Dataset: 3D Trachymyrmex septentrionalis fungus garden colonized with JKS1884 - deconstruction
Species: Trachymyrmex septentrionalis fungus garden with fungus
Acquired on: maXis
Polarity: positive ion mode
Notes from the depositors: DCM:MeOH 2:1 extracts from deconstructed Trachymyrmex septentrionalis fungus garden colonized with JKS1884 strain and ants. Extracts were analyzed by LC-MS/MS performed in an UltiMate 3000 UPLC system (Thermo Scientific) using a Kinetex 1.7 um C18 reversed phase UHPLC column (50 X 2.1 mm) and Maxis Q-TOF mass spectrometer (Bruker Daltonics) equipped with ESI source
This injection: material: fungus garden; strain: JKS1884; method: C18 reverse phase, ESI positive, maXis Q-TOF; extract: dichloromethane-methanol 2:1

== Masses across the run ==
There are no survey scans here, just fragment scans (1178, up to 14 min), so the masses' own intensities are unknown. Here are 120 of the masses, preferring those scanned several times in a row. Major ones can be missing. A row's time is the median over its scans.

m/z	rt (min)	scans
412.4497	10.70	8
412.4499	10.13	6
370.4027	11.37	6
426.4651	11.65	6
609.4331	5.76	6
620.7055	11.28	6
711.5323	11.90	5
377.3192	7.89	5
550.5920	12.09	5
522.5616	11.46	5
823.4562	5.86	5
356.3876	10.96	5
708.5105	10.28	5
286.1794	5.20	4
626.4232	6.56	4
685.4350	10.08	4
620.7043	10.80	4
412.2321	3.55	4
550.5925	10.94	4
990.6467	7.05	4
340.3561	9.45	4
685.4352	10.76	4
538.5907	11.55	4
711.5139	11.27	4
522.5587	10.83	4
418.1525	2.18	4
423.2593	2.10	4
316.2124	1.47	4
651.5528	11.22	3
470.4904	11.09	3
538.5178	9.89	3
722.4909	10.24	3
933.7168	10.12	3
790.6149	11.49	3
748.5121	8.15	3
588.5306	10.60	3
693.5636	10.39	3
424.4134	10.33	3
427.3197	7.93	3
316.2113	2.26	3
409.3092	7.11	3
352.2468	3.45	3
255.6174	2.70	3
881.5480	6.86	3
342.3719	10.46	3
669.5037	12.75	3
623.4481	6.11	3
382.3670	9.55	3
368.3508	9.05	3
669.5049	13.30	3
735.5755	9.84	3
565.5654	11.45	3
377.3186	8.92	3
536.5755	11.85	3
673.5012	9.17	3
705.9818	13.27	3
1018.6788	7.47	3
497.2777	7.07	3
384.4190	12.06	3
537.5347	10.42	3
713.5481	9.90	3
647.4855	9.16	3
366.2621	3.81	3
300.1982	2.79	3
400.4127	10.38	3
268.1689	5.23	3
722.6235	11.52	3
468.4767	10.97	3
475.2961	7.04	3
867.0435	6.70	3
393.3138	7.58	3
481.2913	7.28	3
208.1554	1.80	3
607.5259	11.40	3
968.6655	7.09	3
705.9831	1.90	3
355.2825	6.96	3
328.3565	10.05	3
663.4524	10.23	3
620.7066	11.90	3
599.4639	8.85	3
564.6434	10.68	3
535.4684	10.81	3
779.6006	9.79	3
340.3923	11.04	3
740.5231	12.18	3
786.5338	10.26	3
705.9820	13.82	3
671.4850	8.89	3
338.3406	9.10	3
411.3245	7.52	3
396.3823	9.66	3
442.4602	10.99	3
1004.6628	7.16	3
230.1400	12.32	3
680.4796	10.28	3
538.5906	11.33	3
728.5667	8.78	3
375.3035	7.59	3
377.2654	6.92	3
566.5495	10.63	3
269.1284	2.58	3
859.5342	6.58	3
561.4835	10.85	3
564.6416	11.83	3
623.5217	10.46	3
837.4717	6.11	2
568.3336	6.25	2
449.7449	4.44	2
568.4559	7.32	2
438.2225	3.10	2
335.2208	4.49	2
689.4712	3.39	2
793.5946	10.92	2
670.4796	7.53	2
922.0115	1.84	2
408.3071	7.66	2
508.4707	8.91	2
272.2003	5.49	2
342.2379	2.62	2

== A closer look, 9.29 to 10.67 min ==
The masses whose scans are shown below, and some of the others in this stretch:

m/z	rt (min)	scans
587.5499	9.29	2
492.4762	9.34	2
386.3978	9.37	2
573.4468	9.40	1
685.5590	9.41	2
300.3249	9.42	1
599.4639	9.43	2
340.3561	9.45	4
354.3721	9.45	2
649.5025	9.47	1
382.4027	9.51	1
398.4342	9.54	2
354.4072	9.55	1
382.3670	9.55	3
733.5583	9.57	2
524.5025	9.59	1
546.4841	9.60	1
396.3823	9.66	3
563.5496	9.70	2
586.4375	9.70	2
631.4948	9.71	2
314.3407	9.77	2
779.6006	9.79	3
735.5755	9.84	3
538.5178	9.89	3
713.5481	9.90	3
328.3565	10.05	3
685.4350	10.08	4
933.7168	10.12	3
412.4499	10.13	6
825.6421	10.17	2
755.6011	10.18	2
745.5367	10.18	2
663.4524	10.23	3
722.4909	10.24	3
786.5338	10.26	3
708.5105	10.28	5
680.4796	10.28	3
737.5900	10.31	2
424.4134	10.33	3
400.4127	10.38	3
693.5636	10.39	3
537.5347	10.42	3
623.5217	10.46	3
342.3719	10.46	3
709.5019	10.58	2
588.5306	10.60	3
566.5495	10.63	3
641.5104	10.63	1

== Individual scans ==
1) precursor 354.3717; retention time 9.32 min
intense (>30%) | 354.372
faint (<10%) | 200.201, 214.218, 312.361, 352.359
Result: C23H48NO+; most likely C23H47NO as [M+H]+. No structure assigned.
Assigned peaks:
- 354.372 = C23H48NO+ precursor
- 312.361 = C21H46N+ (loss of C2H2O)
- 200.201 = C12H26NO+ (loss of C11H22)
Chance of each structure for C23H47NO [M+H]+:
- 0.05 CCCCCCCCCCCCCCCCCCCCCNC(C)=O (in silico)
- 0.05 N-icosyl-N-methylacetamide, CCCCCCCCCCCCCCCCCCCCN(C)C(C)=O
- 0.90 something else

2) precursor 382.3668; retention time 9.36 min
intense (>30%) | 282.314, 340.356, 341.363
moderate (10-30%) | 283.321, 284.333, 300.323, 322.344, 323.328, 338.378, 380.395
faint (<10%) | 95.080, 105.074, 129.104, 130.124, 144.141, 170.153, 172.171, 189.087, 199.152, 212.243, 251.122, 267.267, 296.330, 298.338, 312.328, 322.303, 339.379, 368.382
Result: C24H48NO2+; most likely C24H47NO2 as [M+H]+. No structure assigned.

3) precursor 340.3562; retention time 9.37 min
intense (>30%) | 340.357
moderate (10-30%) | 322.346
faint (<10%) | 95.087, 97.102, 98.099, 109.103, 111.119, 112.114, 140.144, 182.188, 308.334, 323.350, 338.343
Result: C22H46NO+; most likely C22H45NO as [M+H]+. No structure assigned.
Assigned peaks:
- 340.357 = C22H46NO+ precursor
- 322.346 = C22H44N+ (loss of H2O)
- 140.144 = C9H18N+
- 97.102 = C7H13+
Chance of each structure for C22H45NO [M+H]+:
- 0.15 2-[[(Z)-icos-11-enyl]amino]ethanol, CCCCCCCCC=CCCCCCCCCCCNCCO
- 0.06 3-(nonadec-1-enylamino)propan-1-ol, CCCCCCCCCCCCCCCCCC=CNCCCO
- 0.03 CCCCCCCCCCCCCCCCC1CCC(O)C(C)N1 (in silico)
- 0.76 something else

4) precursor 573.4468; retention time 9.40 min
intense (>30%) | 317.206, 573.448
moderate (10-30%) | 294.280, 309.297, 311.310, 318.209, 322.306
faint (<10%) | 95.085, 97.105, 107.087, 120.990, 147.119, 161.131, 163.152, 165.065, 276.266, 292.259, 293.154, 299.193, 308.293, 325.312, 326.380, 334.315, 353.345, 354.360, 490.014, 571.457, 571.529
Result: Ion formula probably C36H61O5+. A better scan would help confirm this. Much of the strong signal is not assigned to this ion.

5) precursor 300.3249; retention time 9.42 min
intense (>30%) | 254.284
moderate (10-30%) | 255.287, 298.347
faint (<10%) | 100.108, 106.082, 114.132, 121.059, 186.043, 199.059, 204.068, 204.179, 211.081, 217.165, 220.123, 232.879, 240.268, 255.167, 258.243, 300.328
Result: Ion formula probably C19H42NO+. May be an in-source fragment.
Assigned peaks:
- 300.328 = C19H42NO+ precursor
- 254.284 = C17H36N+ (loss of C2H6O)
- 240.268 = C16H34N+ (loss of C3H8O)

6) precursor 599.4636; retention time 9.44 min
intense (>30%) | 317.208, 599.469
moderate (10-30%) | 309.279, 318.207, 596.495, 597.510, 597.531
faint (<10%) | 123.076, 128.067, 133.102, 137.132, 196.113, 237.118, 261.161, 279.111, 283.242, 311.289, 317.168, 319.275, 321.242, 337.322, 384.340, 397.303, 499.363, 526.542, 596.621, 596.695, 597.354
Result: Ion formula probably C38H63O5+. A better scan would help confirm this.

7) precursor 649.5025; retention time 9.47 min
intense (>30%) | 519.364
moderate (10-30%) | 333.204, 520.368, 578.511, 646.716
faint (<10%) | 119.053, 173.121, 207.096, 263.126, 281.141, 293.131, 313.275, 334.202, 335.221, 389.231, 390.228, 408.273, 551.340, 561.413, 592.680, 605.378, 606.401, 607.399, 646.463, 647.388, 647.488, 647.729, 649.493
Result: Ion formula probably C37H70NaO7+. A better scan would help confirm this.
Assigned peaks:
- 561.413 = C32H58NaO6+ (loss of C5H12O)
- 519.364 = C29H52NaO6+ (loss of C8H18O)
- 335.221 = C20H31O4+
- 313.275 = C19H37O3+
- 263.126 = C13H20NaO4+

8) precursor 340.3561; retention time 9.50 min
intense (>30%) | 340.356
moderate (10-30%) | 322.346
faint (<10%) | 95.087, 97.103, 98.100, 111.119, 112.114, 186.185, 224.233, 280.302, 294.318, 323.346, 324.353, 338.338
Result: C22H46NO+; most likely C22H45NO as [M+H]+. No structure assigned.
Assigned peaks:
- 340.356 = C22H46NO+ precursor
- 322.346 = C22H44N+ (loss of H2O)
- 186.185 = C11H24NO+ (loss of C11H22)
Chance of each structure for C22H45NO [M+H]+:
- 0.28 2-[[(Z)-icos-11-enyl]amino]ethanol, CCCCCCCCC=CCCCCCCCCCCNCCO
- 0.06 3-(nonadec-1-enylamino)propan-1-ol, CCCCCCCCCCCCCCCCCC=CNCCCO
- 0.03 CCCCCCCCCCCCCCCCC1CCC(O)C(C)N1 (in silico)
- 0.63 something else

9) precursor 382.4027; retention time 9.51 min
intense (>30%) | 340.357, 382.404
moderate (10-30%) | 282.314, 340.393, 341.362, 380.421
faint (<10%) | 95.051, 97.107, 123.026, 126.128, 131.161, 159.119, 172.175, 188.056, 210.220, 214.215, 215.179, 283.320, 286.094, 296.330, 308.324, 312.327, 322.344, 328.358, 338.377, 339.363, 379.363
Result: Ion formula probably C25H52NO+. A better scan would help confirm this.
Assigned peaks:
- 382.404 = C25H52NO+ precursor
- 340.393 = C23H50N+ (loss of C2H2O)
- 340.357 = C22H46NO+ (loss of C3H6)
- 338.377 = C23H48N+ (loss of C2H4O)
- 312.327 = C20H42NO+ (loss of C5H10)
- 296.330 = C20H42N+ (loss of C5H10O)
- 282.314 = C19H40N+ (loss of C6H12O)

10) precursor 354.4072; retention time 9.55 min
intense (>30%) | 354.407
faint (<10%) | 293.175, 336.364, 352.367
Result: Ion formula probably C24H52N+.

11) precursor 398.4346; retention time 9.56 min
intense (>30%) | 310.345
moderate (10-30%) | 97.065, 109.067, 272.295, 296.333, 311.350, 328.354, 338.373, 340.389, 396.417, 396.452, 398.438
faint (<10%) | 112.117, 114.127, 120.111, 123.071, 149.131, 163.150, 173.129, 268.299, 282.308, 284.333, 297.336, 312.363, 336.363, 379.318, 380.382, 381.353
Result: Ion formula probably C26H56NO+.

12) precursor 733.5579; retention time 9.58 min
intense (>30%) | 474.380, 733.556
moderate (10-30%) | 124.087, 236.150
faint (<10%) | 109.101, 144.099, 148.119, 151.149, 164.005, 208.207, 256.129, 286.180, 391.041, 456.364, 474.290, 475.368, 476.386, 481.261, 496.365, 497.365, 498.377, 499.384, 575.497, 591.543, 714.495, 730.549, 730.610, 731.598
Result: Ion formula probably C42H78NaO8+. Another ion of the same compound would help confirm this.

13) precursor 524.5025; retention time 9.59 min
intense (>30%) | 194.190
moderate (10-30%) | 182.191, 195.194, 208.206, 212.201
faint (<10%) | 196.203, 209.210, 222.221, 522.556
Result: A weak lead: Cer 33:1;O2, C33H65NO3, [M+H]+.
Assigned peaks:
- 222.221 = C15H28N+
- 212.201 = C13H26NO+
- 208.206 = C14H26N+
- 194.190 = C13H24N+
- 182.191 = C12H24N+

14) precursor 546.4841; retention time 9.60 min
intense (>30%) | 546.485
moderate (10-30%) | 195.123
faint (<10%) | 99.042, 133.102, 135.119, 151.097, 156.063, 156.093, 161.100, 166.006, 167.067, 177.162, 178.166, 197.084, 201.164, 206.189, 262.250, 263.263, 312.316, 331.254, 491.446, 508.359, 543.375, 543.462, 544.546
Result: Appears at about the same time as scan 13, and together they fit one molecule, C33H65NO3, as [M+H]+ there and [M+Na]+ here. A weak lead: Cer 33:1;O2, C33H65NO3, [M+Na]+. Another ion of the same compound would help confirm this.
Assigned peaks:
- 546.485 = C33H65NNaO3+ precursor
- 262.250 = C16H33NNa+
- 206.189 = C12H25NNa+
- 201.164 = C15H21+
- 167.067 = C7H12NaO3+
- 156.063 = C5H11NNaO3+
- 133.102 = C10H13+
- 99.042 = C3H8NaO2+

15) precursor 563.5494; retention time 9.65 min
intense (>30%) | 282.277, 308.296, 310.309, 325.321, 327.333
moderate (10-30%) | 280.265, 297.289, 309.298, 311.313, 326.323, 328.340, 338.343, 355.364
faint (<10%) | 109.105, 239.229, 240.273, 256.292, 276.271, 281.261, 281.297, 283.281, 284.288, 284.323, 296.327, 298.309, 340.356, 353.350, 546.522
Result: Ion formula probably C36H71N2O2+. A better scan would help confirm this.
Assigned peaks:
- 546.522 = C36H68NO2+ (loss of NH3)
- 340.356 = C22H46NO+
- 338.343 = C22H44NO+
- 325.321 = C20H41N2O+
- 310.309 = C20H40NO+
- 308.296 = C20H38NO+
- 298.309 = C19H40NO+
- 297.289 = C18H37N2O+

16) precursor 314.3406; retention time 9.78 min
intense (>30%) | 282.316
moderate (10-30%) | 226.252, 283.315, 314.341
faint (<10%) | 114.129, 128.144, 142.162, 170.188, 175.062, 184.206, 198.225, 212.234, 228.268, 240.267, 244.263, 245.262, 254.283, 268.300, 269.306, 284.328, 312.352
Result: C20H44NO+; most likely C20H43NO as [M+H]+. No structure assigned.
Assigned peaks:
- 314.341 = C20H44NO+ precursor
- 282.316 = C19H40N+ (loss of CH4O)
- 268.300 = C18H38N+ (loss of C2H6O)
- 254.283 = C17H36N+ (loss of C3H8O)
- 244.263 = C15H34NO+ (loss of C5H10)
- 226.252 = C15H32N+ (loss of C5H12O)

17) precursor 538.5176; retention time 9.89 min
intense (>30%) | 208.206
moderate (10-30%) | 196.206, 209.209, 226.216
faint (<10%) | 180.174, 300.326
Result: A weak lead: Cer 34:1;O2, C34H67NO3, [M+H]+.
Assigned peaks:
- 226.216 = C14H28NO+
- 208.206 = C14H26N+
- 196.206 = C13H26N+

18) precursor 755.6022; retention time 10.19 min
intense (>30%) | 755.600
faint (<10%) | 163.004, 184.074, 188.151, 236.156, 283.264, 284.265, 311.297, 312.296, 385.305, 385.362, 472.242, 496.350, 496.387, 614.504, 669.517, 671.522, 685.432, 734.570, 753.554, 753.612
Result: Fragments are those of a sphingomyelin. Mass fits SM 38:3;O2, C43H83N2O6P, as [M+H]+. Only the total of carbons and double bonds is known.
Assigned peaks:
- 755.600 = C43H84N2O6P+ precursor
- 283.264 = C18H35O2+
- 184.074 = C5H15NO4P+

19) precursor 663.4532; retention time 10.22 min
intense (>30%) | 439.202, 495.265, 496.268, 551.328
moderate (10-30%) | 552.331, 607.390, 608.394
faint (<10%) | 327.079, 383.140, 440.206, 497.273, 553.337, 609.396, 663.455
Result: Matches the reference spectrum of Tris(2,4-di-tert-butylphenyl)phosphate. Formula C42H63O4P, ion [M+H]+, structure C(C)(C)(C)c1ccc(OP(=O)(Oc2ccc(C(C)(C)C)cc2C(C)(C)C)Oc2ccc(C(C)(C)C)cc2C(C)(C)C)c(C(C)(C)C)c1.
Assigned peaks:
- 663.455 = C42H64O4P+ precursor
- 607.390 = C38H56O4P+ (loss of C4H8)
- 551.328 = C34H48O4P+ (loss of C8H16)
- 495.265 = C30H40O4P+ (loss of C12H24)
- 439.202 = C26H32O4P+
- 383.140 = C22H24O4P+

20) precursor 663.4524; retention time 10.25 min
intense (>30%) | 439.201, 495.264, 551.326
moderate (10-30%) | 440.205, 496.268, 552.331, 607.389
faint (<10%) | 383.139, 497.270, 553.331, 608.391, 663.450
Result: [M+H]+, C42H63O4P, CC(C)(C)c1ccc(OP(=O)(Oc2ccc(C(C)(C)C)cc2C(C)(C)C)Oc2ccc(C(C)(C)C)cc2C(C)(C)C)c(C(C)(C)C)c1, Tris(2,4-di-tert-butylphenyl)phosphate [level 2]. Belongs to Organic acids and derivatives / Organic phosphoric acids and derivatives.
Assigned peaks:
- 663.450 = C42H64O4P+ precursor
- 607.389 = C38H56O4P+ (loss of C4H8)
- 551.326 = C34H48O4P+ (loss of C8H16)
- 495.264 = C30H40O4P+ (loss of C12H24)
- 439.201 = C26H32O4P+
- 383.139 = C22H24O4P+

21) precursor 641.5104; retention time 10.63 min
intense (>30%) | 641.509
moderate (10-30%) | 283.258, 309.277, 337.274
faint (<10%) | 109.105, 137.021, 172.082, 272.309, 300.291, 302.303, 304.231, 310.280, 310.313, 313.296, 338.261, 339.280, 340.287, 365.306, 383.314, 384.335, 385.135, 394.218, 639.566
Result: Ion formula probably C39H70NaO5+.

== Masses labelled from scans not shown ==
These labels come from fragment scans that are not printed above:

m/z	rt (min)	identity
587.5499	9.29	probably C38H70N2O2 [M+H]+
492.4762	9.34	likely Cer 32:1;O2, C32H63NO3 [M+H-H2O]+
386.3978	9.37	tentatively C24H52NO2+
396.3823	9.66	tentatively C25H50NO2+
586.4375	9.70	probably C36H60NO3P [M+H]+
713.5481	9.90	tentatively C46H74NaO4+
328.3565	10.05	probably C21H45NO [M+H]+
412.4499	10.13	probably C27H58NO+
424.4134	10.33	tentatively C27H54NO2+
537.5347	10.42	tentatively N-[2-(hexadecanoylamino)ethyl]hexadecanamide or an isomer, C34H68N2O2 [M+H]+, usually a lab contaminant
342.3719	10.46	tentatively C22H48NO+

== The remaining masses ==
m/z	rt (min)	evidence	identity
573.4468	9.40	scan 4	tentatively C36H61O5+ (the spectrum may be mixed)
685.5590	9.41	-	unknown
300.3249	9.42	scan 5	tentatively C19H42NO+
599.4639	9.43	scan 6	tentatively C38H63O5+
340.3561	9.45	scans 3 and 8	probably C22H45NO [M+H]+
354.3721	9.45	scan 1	probably C23H47NO [M+H]+
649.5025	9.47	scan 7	tentatively C37H70NaO7+
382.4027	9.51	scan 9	tentatively C25H52NO+
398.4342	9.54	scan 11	tentatively C26H56NO+
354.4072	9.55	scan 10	tentatively C24H52N+
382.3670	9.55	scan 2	probably C24H47NO2 [M+H]+
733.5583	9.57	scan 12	tentatively C42H78NaO8+
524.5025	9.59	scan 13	tentatively Cer 33:1;O2, C33H65NO3 [M+H]+
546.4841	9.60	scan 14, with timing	probably [M+Na]+ of the molecule that gives 524.5025 (tentatively Cer 33:1;O2)
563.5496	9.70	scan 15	tentatively C36H71N2O2+
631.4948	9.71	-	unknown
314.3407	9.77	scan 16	probably C20H43NO [M+H]+
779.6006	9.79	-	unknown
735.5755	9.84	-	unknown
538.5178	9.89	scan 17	tentatively Cer 34:1;O2, C34H67NO3 [M+H]+
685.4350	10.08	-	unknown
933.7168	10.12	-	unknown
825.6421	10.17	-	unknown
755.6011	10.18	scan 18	SM 38:3;O2, C43H83N2O6P [M+H]+
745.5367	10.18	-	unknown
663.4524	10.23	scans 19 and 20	putatively Tris(2,4-di-tert-butylphenyl)phosphate, C42H63O4P [M+H]+, usually a lab contaminant
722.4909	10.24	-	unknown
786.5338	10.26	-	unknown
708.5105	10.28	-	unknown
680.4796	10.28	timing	probably [M+NH4]+ of the molecule that gives 663.4524 (putatively Tris(2,4-di-tert-butylphenyl)phosphate), usually a lab contaminant
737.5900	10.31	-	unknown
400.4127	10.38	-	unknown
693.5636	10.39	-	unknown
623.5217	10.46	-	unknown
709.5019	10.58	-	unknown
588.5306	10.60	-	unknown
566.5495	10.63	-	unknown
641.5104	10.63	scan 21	tentatively C39H70NaO5+

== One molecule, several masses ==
- At 9.59 min, 2 masses probably come from one molecule, tentatively Cer 33:1;O2 (C33H65NO3): 524.5025 [M+H]+ and 546.4841 [M+Na]+.
- At 10.23 min, 2 masses probably come from one molecule, putatively Tris(2,4-di-tert-butylphenyl)phosphate (C42H63O4P), usually a lab contaminant: 663.4524 [M+H]+ and 680.4796 [M+NH4]+.